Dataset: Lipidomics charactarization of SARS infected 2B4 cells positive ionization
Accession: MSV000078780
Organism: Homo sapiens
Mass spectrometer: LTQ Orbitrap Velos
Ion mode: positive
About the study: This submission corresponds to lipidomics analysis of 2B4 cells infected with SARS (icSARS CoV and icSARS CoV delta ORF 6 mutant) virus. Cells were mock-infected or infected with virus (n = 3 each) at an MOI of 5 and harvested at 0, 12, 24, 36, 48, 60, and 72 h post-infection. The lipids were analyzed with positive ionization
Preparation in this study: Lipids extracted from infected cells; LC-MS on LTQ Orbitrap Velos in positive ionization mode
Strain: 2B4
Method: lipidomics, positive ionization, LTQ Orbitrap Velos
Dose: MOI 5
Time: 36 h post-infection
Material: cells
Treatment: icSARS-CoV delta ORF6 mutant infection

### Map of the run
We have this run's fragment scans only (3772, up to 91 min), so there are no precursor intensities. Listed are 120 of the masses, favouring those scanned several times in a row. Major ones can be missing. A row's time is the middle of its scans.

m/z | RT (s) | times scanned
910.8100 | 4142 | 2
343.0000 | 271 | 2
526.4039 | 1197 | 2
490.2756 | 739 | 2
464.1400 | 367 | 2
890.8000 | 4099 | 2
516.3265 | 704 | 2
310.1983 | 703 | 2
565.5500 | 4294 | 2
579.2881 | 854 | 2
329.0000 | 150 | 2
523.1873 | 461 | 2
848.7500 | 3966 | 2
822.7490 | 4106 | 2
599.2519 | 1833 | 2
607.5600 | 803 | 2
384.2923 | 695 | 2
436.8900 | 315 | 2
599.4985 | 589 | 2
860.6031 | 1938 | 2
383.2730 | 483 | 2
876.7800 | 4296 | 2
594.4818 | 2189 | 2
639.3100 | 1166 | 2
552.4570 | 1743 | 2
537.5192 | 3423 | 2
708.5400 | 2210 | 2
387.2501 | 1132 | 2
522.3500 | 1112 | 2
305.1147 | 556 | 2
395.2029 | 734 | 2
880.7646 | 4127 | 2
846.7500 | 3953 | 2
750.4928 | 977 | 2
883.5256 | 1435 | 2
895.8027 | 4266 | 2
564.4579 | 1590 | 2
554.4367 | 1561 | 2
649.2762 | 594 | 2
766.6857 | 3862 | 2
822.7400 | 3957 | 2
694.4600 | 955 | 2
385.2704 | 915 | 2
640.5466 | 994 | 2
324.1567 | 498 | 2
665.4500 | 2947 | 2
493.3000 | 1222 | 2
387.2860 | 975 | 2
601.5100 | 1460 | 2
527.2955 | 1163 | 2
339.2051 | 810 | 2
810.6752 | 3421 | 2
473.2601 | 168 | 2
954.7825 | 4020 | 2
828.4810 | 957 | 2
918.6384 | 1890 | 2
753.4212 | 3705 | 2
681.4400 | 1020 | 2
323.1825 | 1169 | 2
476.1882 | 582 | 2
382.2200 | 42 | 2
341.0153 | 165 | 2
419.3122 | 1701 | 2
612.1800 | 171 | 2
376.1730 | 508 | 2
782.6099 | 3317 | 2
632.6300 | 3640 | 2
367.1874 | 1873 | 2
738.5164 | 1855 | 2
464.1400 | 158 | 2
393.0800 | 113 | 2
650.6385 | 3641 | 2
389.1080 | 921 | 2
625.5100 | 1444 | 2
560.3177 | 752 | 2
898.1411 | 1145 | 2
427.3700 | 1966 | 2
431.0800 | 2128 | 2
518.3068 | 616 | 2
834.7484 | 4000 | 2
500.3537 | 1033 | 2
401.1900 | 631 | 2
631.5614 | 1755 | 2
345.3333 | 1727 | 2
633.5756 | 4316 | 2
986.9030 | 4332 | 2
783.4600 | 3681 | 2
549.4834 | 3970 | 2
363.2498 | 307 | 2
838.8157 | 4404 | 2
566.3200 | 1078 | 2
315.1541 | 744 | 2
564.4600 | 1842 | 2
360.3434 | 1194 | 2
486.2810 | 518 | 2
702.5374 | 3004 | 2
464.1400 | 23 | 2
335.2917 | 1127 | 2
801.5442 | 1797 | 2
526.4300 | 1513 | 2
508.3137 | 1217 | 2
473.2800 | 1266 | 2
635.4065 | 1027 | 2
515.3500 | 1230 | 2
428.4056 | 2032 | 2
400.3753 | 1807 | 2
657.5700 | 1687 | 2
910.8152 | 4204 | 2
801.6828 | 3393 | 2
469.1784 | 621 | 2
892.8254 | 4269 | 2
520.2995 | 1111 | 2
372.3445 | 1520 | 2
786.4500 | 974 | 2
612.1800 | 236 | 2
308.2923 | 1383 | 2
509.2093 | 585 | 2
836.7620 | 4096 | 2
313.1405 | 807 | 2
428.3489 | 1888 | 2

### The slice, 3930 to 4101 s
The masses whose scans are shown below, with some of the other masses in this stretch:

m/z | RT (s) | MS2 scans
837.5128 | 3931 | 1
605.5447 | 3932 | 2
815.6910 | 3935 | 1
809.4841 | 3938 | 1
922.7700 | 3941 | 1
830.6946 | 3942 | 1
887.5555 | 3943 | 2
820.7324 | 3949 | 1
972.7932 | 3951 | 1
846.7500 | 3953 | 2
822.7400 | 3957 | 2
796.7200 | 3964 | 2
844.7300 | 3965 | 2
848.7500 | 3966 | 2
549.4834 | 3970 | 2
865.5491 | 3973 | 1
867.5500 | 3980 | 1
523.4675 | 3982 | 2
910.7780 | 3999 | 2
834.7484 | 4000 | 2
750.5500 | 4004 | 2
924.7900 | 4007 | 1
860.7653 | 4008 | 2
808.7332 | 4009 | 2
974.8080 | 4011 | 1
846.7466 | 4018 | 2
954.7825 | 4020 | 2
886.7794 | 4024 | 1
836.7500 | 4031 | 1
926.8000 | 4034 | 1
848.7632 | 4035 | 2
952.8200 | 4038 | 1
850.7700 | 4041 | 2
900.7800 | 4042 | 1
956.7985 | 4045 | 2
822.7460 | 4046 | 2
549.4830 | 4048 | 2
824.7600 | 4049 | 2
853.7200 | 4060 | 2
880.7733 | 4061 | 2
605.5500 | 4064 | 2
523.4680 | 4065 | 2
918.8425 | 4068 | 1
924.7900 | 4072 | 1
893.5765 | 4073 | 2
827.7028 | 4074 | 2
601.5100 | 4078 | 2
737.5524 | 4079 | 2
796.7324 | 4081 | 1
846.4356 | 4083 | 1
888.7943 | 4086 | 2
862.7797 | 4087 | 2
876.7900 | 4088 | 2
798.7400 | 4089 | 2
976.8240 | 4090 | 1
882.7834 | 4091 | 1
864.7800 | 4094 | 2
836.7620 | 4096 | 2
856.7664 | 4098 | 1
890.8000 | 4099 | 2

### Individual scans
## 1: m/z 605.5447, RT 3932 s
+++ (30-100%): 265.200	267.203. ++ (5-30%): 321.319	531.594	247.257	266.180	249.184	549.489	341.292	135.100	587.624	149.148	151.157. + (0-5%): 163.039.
Composition C39H73O4+; not identified further. This scan alone may not settle the call.

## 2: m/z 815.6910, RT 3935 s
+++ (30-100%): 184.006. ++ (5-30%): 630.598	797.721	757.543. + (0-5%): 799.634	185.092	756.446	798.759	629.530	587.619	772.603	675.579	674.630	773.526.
Tentative composition C47H96N2O6P+. This scan alone may not settle the call.

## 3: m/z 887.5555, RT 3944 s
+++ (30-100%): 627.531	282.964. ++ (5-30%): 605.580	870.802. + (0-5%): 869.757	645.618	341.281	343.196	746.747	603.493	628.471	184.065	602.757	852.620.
Likely formula C45H85O13P ([M+Na]+, ion C45H85NaO13P+). (p = 0.93). Likely class: Glycerophospholipids. This scan alone may not settle the call.
Peak formulas, by exact mass:
- m/z 605.580 C38H78NaO3+
- m/z 627.531 C41H71O4+

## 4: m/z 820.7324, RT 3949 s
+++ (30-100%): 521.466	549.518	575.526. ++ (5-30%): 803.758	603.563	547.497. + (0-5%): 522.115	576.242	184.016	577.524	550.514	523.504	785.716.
Tentative composition C51H98NO6+. This scan alone may not settle the call.

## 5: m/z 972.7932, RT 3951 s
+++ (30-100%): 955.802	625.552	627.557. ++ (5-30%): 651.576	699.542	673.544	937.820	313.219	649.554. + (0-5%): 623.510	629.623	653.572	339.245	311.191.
Tentative composition C63H106NO6+.

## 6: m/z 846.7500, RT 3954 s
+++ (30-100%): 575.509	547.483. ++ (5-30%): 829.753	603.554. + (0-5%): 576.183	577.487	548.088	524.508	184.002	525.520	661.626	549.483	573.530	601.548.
Tentative composition C53H100NO6+. (p = 0.79)

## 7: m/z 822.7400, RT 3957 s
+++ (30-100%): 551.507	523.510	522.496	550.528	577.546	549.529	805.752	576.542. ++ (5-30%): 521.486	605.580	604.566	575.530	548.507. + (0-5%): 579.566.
Tentative composition C51H98NO6+. The selected precursor is its M+2 isotope peak.

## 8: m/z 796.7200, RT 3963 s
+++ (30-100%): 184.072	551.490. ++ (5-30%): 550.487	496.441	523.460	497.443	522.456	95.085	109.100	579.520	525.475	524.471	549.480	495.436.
Small ions: 109.100 C8H13+, 95.085 C7H11+.

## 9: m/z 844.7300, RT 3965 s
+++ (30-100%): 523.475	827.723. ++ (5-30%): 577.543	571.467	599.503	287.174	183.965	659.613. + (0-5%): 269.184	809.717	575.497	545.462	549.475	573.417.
Composition C53H98NO6+; not identified further. This scan alone may not settle the call.

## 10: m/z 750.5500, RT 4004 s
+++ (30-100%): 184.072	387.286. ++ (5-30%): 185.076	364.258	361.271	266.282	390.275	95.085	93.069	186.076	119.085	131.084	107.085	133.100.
Small ions: 133.100 C10H13+, 107.085 C8H11+, 95.085 C7H11+, 93.069 C7H9+.

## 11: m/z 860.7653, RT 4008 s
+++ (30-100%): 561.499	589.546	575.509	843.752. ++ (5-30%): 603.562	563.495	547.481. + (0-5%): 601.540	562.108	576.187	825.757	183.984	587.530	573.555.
Composition C54H102NO6+; not identified further. This scan alone may not settle the call.

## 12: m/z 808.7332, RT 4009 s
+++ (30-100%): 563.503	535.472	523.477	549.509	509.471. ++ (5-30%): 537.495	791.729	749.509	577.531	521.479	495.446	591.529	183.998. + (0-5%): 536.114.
Composition C50H98NO6+; not identified further.

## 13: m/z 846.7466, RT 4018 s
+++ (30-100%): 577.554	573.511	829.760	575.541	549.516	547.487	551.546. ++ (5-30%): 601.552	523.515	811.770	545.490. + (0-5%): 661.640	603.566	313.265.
Tentative composition C53H100NO6+.

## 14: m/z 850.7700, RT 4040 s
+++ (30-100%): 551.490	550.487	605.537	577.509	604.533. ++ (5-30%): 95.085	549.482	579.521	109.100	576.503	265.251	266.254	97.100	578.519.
Small ions: 109.100 C8H13+, 97.100 C7H13+, 95.085 C7H11+.

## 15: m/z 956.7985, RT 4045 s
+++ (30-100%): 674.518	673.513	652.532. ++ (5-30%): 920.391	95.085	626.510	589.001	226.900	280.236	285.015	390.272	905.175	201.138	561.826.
Tentative composition C63H106NO5+. This scan alone may not settle the call.

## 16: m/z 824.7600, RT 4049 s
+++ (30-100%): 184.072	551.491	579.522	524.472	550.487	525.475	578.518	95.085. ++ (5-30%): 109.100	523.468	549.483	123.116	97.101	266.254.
Small ions: 123.116 C9H15+, 109.100 C8H13+, 97.101 C7H13+, 95.085 C7H11+.

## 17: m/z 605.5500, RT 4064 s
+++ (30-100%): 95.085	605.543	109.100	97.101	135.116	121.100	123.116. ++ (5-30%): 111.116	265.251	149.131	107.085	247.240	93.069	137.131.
Small ions: 149.131 C11H17+, 137.131 C10H17+, 135.116 C10H15+, 123.116 C9H15+, 121.100 C9H13+, 111.116 C8H15+, 109.100 C8H13+, 107.085 C8H11+, 97.101 C7H13+, 95.085 C7H11+, 93.069 C7H9+.

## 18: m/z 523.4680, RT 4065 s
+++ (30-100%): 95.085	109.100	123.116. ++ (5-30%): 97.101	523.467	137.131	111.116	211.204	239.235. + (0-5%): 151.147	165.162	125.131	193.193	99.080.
Tentative composition C33H63O4+.
Peak formulas, by exact mass:
- m/z 95.085 C7H11+
- m/z 97.101 C7H13+
- m/z 109.100 C8H13+
- m/z 111.116 C8H15+
- m/z 123.116 C9H15+
- m/z 137.131 C10H17+
- m/z 151.147 C11H19+
- m/z 211.204 C14H27O+
- m/z 239.235 C16H31O+
- m/z 523.467 C33H63O4+ (precursor)

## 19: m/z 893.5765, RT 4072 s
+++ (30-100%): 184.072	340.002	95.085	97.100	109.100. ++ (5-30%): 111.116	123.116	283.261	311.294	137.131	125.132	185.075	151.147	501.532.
Small ions: 151.147 C11H19+, 137.131 C10H17+, 125.132 C9H17+, 123.116 C9H15+, 111.116 C8H15+, 109.100 C8H13+, 97.100 C7H13+, 95.085 C7H11+.

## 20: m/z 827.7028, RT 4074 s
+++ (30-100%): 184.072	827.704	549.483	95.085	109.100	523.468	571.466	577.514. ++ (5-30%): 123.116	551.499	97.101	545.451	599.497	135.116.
Small ions: 135.116 C10H15+, 123.116 C9H15+, 109.100 C8H13+, 97.101 C7H13+, 95.085 C7H11+.

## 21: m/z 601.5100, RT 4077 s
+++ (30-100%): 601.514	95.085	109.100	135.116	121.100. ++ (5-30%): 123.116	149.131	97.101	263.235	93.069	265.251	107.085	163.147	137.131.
Small ions: 163.147 C12H19+, 149.131 C11H17+, 137.131 C10H17+, 135.116 C10H15+, 123.116 C9H15+, 121.100 C9H13+, 109.100 C8H13+, 107.085 C8H11+, 97.101 C7H13+, 95.085 C7H11+, 93.069 C7H9+.

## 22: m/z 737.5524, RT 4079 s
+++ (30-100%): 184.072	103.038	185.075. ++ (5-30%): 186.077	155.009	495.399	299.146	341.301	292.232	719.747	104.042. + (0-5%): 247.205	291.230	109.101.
Probably SM 37:5;O2, C42H77N2O6P, as [M+H]+. This scan alone may not settle the call. (p = 0.72).
Peak formulas, by exact mass:
- m/z 103.038 C4H7O3+
- m/z 155.009 C3H8O5P+
- m/z 184.072 C5H15NO4P+
- m/z 291.230 C19H31O2+
- m/z 341.301 C21H41O3+

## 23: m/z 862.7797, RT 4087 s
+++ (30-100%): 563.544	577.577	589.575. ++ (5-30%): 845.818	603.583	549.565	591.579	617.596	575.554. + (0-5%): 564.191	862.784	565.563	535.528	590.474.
Composition C54H104NO6+; not identified further. This scan alone may not settle the call.

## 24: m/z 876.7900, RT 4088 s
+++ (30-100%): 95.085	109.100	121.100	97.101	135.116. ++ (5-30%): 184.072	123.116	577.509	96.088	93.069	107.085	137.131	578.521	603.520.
Tentative composition C55H106NO6+.
Peak formulas, by exact mass:
- m/z 93.069 C7H9+
- m/z 95.085 C7H11+
- m/z 97.101 C7H13+
- m/z 107.085 C8H11+
- m/z 109.100 C8H13+
- m/z 121.100 C9H13+
- m/z 123.116 C9H15+
- m/z 135.116 C10H15+
- m/z 137.131 C10H17+

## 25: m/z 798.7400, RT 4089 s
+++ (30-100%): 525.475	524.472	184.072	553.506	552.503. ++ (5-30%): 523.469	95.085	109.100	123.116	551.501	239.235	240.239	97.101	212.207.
Small ions: 123.116 C9H15+, 109.100 C8H13+, 97.101 C7H13+, 95.085 C7H11+.

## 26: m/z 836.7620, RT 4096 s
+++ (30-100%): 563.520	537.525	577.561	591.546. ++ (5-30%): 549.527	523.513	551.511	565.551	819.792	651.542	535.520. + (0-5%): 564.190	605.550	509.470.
Tentative composition C52H102NO6+. This scan alone may not settle the call.

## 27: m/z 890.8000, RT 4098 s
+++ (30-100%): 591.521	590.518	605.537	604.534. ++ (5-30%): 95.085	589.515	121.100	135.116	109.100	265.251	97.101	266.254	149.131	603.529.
Tentative composition C56H106NO6+. The selected precursor is its M+2 isotope peak.

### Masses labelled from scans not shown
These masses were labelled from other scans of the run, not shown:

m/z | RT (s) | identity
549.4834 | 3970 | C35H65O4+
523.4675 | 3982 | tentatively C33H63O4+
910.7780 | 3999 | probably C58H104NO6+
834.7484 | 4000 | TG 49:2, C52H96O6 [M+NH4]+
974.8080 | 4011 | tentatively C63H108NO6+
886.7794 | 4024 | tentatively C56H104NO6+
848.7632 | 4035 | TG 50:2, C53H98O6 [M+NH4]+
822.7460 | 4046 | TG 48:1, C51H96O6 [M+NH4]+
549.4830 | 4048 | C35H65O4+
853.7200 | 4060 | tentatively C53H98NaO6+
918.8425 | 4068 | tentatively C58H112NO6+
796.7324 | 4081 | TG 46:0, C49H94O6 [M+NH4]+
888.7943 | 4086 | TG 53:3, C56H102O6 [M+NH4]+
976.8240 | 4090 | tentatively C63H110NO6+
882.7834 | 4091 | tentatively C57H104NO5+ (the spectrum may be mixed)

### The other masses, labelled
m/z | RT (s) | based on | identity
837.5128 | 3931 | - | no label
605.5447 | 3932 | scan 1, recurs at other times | probably C39H73O4+ (perhaps background, or a peak's tail)
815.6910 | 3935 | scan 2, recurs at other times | tentatively C47H96N2O6P+ (perhaps background, or a peak's tail)
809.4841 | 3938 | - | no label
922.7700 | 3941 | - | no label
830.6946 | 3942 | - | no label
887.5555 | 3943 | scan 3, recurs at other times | probably C45H85O13P [M+Na]+ (perhaps background, or a peak's tail)
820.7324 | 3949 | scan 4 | tentatively C51H98NO6+
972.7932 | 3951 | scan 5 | tentatively C63H106NO6+
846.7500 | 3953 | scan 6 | tentatively C53H100NO6+
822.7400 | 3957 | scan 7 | perhaps an isotope peak of C51H98NO6+
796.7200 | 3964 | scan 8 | no label
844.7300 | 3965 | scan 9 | probably C53H98NO6+
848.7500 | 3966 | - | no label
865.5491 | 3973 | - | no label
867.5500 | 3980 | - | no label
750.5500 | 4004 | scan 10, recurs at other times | no label (perhaps background, or a peak's tail)
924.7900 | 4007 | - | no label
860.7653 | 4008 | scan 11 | probably C54H102NO6+
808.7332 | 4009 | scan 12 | probably C50H98NO6+
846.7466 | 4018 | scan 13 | tentatively C53H100NO6+
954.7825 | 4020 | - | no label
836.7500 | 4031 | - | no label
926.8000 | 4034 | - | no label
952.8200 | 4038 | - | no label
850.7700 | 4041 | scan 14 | no label
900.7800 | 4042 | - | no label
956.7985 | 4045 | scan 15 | tentatively C63H106NO5+
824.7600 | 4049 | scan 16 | no label
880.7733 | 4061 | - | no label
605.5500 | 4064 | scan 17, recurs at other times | no label (perhaps background, or a peak's tail)
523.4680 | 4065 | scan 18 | tentatively C33H63O4+
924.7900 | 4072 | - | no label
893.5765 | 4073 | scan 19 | no label
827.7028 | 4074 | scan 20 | no label
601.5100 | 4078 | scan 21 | no label
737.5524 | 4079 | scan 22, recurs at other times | likely SM 37:5;O2, C42H77N2O6P [M+H]+ (perhaps background, or a peak's tail)
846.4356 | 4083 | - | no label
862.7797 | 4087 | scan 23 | probably C54H104NO6+
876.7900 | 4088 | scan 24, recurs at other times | tentatively C55H106NO6+ (perhaps background, or a peak's tail)
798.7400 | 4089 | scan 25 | no label
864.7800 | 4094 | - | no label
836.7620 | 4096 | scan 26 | tentatively C52H102NO6+
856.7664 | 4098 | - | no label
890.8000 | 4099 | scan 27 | perhaps an isotope peak of C56H106NO6+